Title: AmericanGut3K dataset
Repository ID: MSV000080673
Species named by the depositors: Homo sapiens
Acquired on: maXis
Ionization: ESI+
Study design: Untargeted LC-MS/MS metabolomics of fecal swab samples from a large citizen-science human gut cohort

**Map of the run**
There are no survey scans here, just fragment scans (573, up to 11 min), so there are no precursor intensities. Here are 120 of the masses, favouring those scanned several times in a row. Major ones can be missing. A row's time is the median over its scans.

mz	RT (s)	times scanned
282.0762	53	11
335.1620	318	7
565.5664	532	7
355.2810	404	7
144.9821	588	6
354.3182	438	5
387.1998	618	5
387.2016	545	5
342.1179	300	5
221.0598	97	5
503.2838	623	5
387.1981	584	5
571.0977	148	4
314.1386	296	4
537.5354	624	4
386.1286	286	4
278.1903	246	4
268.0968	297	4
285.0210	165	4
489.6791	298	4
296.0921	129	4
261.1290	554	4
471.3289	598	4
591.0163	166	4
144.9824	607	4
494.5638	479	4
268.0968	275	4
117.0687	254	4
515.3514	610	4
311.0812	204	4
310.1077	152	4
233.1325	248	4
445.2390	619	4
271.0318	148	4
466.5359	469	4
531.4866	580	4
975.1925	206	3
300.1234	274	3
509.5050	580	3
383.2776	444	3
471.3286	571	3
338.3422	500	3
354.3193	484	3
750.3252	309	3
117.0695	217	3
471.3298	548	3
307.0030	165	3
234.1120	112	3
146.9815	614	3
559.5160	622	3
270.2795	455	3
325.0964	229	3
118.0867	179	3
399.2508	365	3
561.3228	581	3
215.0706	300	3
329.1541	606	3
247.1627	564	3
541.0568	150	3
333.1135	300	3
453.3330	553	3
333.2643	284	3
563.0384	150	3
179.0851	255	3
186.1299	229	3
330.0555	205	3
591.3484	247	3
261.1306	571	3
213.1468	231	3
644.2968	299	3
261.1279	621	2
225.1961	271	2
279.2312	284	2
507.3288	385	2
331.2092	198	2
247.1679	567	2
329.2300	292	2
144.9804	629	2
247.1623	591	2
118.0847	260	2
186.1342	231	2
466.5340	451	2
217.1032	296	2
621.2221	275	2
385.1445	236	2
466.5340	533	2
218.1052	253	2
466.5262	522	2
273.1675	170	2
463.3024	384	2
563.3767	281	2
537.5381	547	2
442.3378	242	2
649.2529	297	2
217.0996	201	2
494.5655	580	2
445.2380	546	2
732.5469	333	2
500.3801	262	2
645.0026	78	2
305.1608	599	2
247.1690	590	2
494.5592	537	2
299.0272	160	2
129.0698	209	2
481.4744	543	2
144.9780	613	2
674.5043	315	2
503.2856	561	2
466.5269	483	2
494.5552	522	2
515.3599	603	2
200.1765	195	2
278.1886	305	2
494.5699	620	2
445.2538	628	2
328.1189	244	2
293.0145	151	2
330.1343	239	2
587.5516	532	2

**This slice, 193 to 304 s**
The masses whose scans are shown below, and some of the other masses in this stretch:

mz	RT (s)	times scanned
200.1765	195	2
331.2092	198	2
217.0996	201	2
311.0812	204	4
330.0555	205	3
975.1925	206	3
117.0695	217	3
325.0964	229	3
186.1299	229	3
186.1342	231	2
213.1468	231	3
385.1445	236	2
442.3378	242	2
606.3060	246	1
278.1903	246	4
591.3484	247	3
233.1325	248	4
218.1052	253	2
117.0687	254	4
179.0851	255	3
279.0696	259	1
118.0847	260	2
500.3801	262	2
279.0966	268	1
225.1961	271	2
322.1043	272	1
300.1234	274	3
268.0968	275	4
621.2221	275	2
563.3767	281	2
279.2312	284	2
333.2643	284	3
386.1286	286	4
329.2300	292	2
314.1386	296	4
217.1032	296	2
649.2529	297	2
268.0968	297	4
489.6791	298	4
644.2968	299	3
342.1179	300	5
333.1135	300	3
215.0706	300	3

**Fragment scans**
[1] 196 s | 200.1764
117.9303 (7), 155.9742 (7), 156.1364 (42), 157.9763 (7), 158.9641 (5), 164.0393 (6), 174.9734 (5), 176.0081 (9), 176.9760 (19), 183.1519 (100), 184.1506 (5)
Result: Tentative composition C10H22N3O+. This spectrum alone may not be enough to confirm it.

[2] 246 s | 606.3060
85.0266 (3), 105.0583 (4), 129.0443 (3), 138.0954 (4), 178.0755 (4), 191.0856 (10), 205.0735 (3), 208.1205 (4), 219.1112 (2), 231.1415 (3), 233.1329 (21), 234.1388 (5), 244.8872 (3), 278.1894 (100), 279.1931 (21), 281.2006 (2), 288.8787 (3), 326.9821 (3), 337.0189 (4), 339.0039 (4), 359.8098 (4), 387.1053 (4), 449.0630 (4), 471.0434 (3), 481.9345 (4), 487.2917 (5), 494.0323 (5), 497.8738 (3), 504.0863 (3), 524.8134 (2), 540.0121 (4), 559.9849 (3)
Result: Tentative composition C30H49NNaO8S+. This ion alone may not settle the call. Confidence 0.81.

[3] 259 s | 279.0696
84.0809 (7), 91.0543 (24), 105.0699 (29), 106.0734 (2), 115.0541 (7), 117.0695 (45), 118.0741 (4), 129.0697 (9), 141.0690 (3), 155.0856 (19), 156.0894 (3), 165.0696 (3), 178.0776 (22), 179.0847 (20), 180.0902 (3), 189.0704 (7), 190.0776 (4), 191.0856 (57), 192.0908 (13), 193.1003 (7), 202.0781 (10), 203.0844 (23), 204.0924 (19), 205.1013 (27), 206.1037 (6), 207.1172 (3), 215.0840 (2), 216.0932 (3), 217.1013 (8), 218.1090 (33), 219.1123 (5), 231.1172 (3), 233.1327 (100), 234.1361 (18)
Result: Fragments with one fitting formula: 155.0856 C12H11+, 129.0697 C10H9+, 117.0695 C9H9+, 115.0541 C9H7+, 105.0699 C8H9+, 91.0543 C7H7+. Often a marker: 91.0543 (benzyl or tropylium); isomers are possible.

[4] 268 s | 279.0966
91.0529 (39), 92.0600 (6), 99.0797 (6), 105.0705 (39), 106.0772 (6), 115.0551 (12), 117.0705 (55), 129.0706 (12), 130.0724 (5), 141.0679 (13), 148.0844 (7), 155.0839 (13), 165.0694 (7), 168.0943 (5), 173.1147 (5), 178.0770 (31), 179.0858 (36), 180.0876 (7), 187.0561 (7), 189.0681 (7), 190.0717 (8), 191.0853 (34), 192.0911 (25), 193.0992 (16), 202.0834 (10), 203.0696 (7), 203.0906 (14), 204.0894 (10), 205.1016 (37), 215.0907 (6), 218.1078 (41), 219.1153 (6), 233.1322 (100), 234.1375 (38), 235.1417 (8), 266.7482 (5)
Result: Fragments with one fitting formula: 117.0705 C9H9+, 105.0705 C8H9+.

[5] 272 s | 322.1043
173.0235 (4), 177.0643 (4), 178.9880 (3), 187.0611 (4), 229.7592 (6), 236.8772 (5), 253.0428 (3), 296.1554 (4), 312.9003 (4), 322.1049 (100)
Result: Composition C17H17NNaO4+; not identified further. This ion alone may not settle the call.

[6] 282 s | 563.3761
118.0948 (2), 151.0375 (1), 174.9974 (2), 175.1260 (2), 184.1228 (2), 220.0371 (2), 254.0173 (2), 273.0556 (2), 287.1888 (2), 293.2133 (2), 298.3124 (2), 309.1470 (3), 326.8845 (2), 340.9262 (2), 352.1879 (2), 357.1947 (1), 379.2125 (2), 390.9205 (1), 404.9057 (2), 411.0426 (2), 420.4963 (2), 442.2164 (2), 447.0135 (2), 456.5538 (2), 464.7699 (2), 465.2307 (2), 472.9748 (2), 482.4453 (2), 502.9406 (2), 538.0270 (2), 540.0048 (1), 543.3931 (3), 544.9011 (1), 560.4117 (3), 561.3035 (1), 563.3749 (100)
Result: Composition C27H56NaO10+; not identified further. This ion alone may not settle the call.

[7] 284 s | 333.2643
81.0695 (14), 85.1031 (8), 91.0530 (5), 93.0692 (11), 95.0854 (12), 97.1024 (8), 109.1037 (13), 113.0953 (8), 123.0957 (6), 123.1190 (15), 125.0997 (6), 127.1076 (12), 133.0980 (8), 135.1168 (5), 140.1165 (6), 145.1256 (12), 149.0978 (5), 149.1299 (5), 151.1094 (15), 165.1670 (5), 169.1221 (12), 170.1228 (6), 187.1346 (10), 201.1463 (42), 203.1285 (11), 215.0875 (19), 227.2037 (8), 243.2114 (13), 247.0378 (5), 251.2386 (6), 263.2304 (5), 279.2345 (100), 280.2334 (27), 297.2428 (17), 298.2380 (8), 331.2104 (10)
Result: Composition C18H37O5+; not identified further. This scan alone may not settle the call.

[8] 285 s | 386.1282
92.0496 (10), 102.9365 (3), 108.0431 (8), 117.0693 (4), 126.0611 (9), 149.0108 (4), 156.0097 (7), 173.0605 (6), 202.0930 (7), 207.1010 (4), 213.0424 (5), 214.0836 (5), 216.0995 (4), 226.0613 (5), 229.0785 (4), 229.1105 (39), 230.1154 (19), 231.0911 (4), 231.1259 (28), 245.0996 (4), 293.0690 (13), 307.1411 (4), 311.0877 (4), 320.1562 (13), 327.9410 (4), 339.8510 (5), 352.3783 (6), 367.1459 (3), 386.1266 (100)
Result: C18H20N5O3S+; most likely C18H19N5O3S as [M+H]+. No structure assigned. Confidence 0.83.
Possible structures for C18H19N5O3S [M+H]+ (probability): 0.10 Nc1ccc(S(=O)(=O)Nc2nc3ccccc3nc2N2CCOCC2)cc1 | 0.90 not listed
Assigned peaks: 92.0496 C6H6N+ | 108.0431 C4H4N4+• | 117.0693 C9H9+ | 156.0097 C4H4N4OS+• | 202.0930 C6H12N5O3+ (loss of C12H8S) | 207.1010 C12H15O3+ (loss of C6H5N5S) | 213.0424 C7H9N4O2S+ (loss of C11H11NO) | 214.0836 C11H10N4O+• | 216.0995 C11H12N4O+• | 226.0613 C12H8N3O2+ (loss of C6H12N2OS) | 229.0785 C13H13N2S+ (loss of C5H7N3O3) | 231.1259 C14H17NO2+• | 245.0996 C15H17OS+ (loss of C3H3N5O2) | 293.0690 C12H13N4O3S+ (loss of C6H7N) | 307.1411 C17H17N5O+• | 386.1266 C18H20N5O3S+ (precursor)

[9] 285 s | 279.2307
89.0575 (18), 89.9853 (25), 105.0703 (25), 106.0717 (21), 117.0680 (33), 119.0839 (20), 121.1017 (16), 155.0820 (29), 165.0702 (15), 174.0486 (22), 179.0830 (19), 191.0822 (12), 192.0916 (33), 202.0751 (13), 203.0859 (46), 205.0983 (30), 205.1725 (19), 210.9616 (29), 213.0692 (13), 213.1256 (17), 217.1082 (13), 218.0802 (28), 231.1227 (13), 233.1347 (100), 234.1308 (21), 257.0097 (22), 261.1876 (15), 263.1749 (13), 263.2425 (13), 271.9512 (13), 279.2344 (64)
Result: Composition C18H31O2+; not identified further. This scan alone may not settle the call.

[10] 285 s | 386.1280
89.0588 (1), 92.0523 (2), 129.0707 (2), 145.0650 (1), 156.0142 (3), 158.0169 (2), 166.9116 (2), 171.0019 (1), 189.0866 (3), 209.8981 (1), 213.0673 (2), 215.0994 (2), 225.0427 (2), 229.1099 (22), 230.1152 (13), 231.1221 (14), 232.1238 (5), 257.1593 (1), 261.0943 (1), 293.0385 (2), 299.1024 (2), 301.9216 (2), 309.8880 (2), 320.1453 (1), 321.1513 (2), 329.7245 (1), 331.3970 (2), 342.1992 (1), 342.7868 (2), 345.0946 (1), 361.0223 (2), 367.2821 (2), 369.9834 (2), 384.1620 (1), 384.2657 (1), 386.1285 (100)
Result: C18H20N5O3S+; most likely C18H19N5O3S as [M+H]+. No structure assigned. Confidence 0.84.
Possible structures for C18H19N5O3S [M+H]+ (probability): 0.15 Nc1ccc(S(=O)(=O)Nc2nc3ccccc3nc2N2CCOCC2)cc1 | 0.85 not listed
Assigned peaks: 92.0523 C3H10NS+ | 145.0650 C10H9O+ | 225.0427 C8H9N4O2S+ (loss of C10H11NO) | 230.1152 C12H14N4O+• | 231.1221 C12H15N4O+ (loss of C6H5NO2S) | 261.0943 C15H17O2S+ (loss of C3H3N5O) | 293.0385 C16H9N2O2S+ | 386.1285 C18H20N5O3S+ (precursor)

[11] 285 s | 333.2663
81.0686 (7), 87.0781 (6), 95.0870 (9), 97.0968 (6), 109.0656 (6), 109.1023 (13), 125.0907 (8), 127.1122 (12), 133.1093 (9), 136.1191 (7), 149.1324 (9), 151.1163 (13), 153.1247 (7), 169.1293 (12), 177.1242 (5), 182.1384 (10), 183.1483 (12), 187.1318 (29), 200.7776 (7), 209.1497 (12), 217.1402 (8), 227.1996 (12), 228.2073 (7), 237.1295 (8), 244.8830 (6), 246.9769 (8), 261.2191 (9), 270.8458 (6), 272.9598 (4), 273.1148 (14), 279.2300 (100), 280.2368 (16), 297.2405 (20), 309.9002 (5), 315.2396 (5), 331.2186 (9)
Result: Fragments with one fitting formula: 127.1122 C8H15O+, 109.0656 C7H9O+.

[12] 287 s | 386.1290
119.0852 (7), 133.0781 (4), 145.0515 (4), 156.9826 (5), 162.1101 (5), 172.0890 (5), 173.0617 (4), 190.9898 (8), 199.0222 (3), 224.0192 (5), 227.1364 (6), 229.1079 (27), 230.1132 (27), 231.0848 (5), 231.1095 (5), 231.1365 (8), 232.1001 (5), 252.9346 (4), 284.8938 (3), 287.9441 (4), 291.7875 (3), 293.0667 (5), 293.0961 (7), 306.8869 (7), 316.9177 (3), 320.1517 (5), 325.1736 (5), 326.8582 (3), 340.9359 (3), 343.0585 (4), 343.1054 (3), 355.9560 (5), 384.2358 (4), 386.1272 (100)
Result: C18H20N5O3S+; most likely C18H19N5O3S as [M+H]+. No structure assigned. This scan alone may not settle the call. Confidence 0.89.
Possible structures for C18H19N5O3S [M+H]+ (probability): 0.19 Nc1ccc(S(=O)(=O)Nc2nc3ccccc3nc2N2CCOCC2)cc1 | 0.81 not listed
Assigned peaks: 119.0852 C9H11+ | 133.0781 C5H13N2S+ | 156.9826 C5H3NO3S+• | 172.0890 C7H14N3S+ | 229.1079 C12H13N4O+ (loss of C6H7NO2S) | 230.1132 C15H18S+• | 231.0848 C14H15OS+ (loss of C4H5N5O2) | 231.1365 C15H19O2+ (loss of C3HN5OS) | 293.0667 C15H9N4O3+ | 293.0961 C14H17N2O3S+ (loss of C4H3N3) | 320.1517 C18H18N5O+ (loss of H2O2S) | 386.1272 C18H20N5O3S+ (precursor)

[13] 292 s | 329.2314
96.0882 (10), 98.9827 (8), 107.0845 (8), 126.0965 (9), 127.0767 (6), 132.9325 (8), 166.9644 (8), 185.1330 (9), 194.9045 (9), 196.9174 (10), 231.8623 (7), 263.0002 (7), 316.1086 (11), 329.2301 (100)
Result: Tentative composition C18H33O5+. This scan alone may not settle the call.

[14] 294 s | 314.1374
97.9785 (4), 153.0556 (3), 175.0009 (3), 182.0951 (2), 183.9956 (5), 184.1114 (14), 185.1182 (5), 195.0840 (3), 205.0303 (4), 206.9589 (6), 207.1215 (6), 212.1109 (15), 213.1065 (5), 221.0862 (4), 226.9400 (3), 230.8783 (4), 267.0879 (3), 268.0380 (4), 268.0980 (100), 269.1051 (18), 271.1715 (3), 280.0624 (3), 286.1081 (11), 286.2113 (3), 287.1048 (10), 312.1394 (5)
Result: Likely Coumarin 314, CCOC(=O)c1cc2cc3c4c(c2oc1=O)CCCN4CCC3 (C18H19NO4, [M+H]+). Confidence 0.84. Likely class: Coumarins and derivatives. This scan alone may not settle the call.
Possible structures for C18H19NO4 [M+H]+ (probability): 0.84 Coumarin 314, CCOC(=O)c1cc2cc3c4c(c2oc1=O)CCCN4CCC3 | 0.16 not listed
Assigned peaks: 184.1114 C13H14N+ (loss of C5H6O4) | 268.0980 C16H14NO3+ (loss of C2H6O) | 269.1051 C16H15NO3+• | 286.1081 C16H16NO4+ (loss of C2H4)

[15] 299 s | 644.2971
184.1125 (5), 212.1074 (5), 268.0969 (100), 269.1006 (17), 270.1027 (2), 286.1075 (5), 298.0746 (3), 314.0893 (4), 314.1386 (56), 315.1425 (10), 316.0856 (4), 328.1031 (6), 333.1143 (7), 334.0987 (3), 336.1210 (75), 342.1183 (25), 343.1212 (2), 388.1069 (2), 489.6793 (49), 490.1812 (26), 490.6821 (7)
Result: Appears at about the same time as scan 14, and together they fit one molecule, C18H19NO4, as [M+H]+ there and [2M+NH4]+ here. Tentatively Coumarin 314, CCOC(=O)c1cc2cc3c4c(c2oc1=O)CCCN4CCC3 (C18H19NO4, [2M+NH4]+). This ion alone may not settle the call. Confidence 0.66.
Assigned peaks: 184.1125 C13H14N+ | 212.1074 C14H14NO+ | 268.0969 C16H14NO3+ | 286.1075 C16H16NO4+ | 314.1386 C18H20NO4+ | 328.1031 C14H18NO8+ | 336.1210 C20H18NO4+ | 342.1183 C15H20NO8+

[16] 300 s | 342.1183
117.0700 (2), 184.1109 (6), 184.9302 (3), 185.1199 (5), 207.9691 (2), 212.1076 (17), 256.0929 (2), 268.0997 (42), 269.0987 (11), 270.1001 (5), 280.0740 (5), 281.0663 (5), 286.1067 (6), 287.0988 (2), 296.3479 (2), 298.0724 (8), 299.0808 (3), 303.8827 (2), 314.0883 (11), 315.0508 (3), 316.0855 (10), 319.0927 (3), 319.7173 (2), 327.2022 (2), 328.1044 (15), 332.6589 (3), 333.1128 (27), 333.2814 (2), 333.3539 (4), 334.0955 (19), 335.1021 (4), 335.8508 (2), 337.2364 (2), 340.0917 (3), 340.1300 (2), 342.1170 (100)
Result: Reads as metal adduct ion. Confidence 0.51.

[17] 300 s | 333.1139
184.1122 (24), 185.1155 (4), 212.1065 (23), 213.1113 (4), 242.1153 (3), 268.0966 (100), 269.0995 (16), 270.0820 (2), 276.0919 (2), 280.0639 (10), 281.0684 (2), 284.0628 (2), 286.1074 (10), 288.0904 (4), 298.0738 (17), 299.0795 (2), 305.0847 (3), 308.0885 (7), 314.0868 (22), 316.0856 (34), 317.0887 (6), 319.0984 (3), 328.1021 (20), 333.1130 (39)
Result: Reads as metal adduct ion. Confidence 0.62.

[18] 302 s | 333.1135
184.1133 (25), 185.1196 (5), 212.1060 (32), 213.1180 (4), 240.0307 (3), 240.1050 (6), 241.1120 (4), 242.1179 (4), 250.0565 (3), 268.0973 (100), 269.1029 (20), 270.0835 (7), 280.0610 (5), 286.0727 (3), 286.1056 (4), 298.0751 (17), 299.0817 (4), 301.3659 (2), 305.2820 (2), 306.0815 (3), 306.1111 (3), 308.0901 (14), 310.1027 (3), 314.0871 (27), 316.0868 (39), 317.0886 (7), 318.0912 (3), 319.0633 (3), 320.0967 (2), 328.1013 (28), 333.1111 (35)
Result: Reads as metal adduct ion. Confidence 0.62.

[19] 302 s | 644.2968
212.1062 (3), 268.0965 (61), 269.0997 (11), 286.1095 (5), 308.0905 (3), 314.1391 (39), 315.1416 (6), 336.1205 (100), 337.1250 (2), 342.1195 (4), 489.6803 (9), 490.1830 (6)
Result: Appears at about the same time as scan 14, and together they fit one molecule, C18H19NO4, as [M+H]+ there and [2M+NH4]+ here. Tentatively Coumarin 314, CCOC(=O)c1cc2cc3c4c(c2oc1=O)CCCN4CCC3 (C18H19NO4, [2M+NH4]+). This ion alone may not settle the call. Confidence 0.65.
Assigned peaks: 268.0965 C16H14NO3+ | 314.1391 C18H20NO4+ | 490.1830 C28H28NO7+ (loss of C8H14N2O)

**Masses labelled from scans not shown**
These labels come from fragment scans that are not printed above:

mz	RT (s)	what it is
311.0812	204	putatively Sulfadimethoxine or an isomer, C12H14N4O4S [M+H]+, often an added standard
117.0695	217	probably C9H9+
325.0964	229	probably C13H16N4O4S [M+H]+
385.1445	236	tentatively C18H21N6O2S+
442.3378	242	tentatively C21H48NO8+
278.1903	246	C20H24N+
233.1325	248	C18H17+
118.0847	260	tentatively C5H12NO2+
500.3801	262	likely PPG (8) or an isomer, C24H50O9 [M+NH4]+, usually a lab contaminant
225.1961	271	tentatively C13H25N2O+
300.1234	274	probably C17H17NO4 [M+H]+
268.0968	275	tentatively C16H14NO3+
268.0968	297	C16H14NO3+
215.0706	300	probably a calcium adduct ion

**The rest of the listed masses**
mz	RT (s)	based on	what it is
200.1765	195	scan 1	tentatively C10H22N3O+
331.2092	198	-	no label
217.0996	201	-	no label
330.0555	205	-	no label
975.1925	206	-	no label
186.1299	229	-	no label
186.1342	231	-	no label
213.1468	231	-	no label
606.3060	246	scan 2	tentatively C30H49NNaO8S+
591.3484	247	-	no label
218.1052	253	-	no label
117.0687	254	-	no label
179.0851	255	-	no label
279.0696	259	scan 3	no label
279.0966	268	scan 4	no label
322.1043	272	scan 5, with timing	probably [M+Na]+ of the molecule that gives 300.1234 (C17H17NO4)
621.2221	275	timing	probably [2M+Na]+ of the molecule that gives 300.1234 (C17H17NO4)
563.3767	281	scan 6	probably C27H56NaO10+
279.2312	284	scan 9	probably C18H31O2+
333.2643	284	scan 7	probably C18H37O5+
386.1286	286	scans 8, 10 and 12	probably C18H19N5O3S [M+H]+
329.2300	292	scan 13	tentatively C18H33O5+
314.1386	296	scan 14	likely Coumarin 314, C18H19NO4 [M+H]+, usually a lab contaminant
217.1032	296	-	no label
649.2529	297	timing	probably [2M+Na]+ of the molecule that gives 314.1386 (likely Coumarin 314), usually a lab contaminant
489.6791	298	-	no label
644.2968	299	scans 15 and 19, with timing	probably [2M+NH4]+ of the molecule that gives 314.1386 (likely Coumarin 314), usually a lab contaminant
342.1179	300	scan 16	probably a metal adduct ion
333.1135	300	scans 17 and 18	probably a metal adduct ion

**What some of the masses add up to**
- At 274 s, 3 masses probably come from one molecule, C17H17NO4: 300.1234 [M+H]+, 322.1043 [M+Na]+ and 621.2221 [2M+Na]+.
- At 296 s, 3 masses probably come from one molecule, likely Coumarin 314 (C18H19NO4), usually a lab contaminant: 314.1386 [M+H]+, 649.2529 [2M+Na]+ and 644.2968 [2M+NH4]+.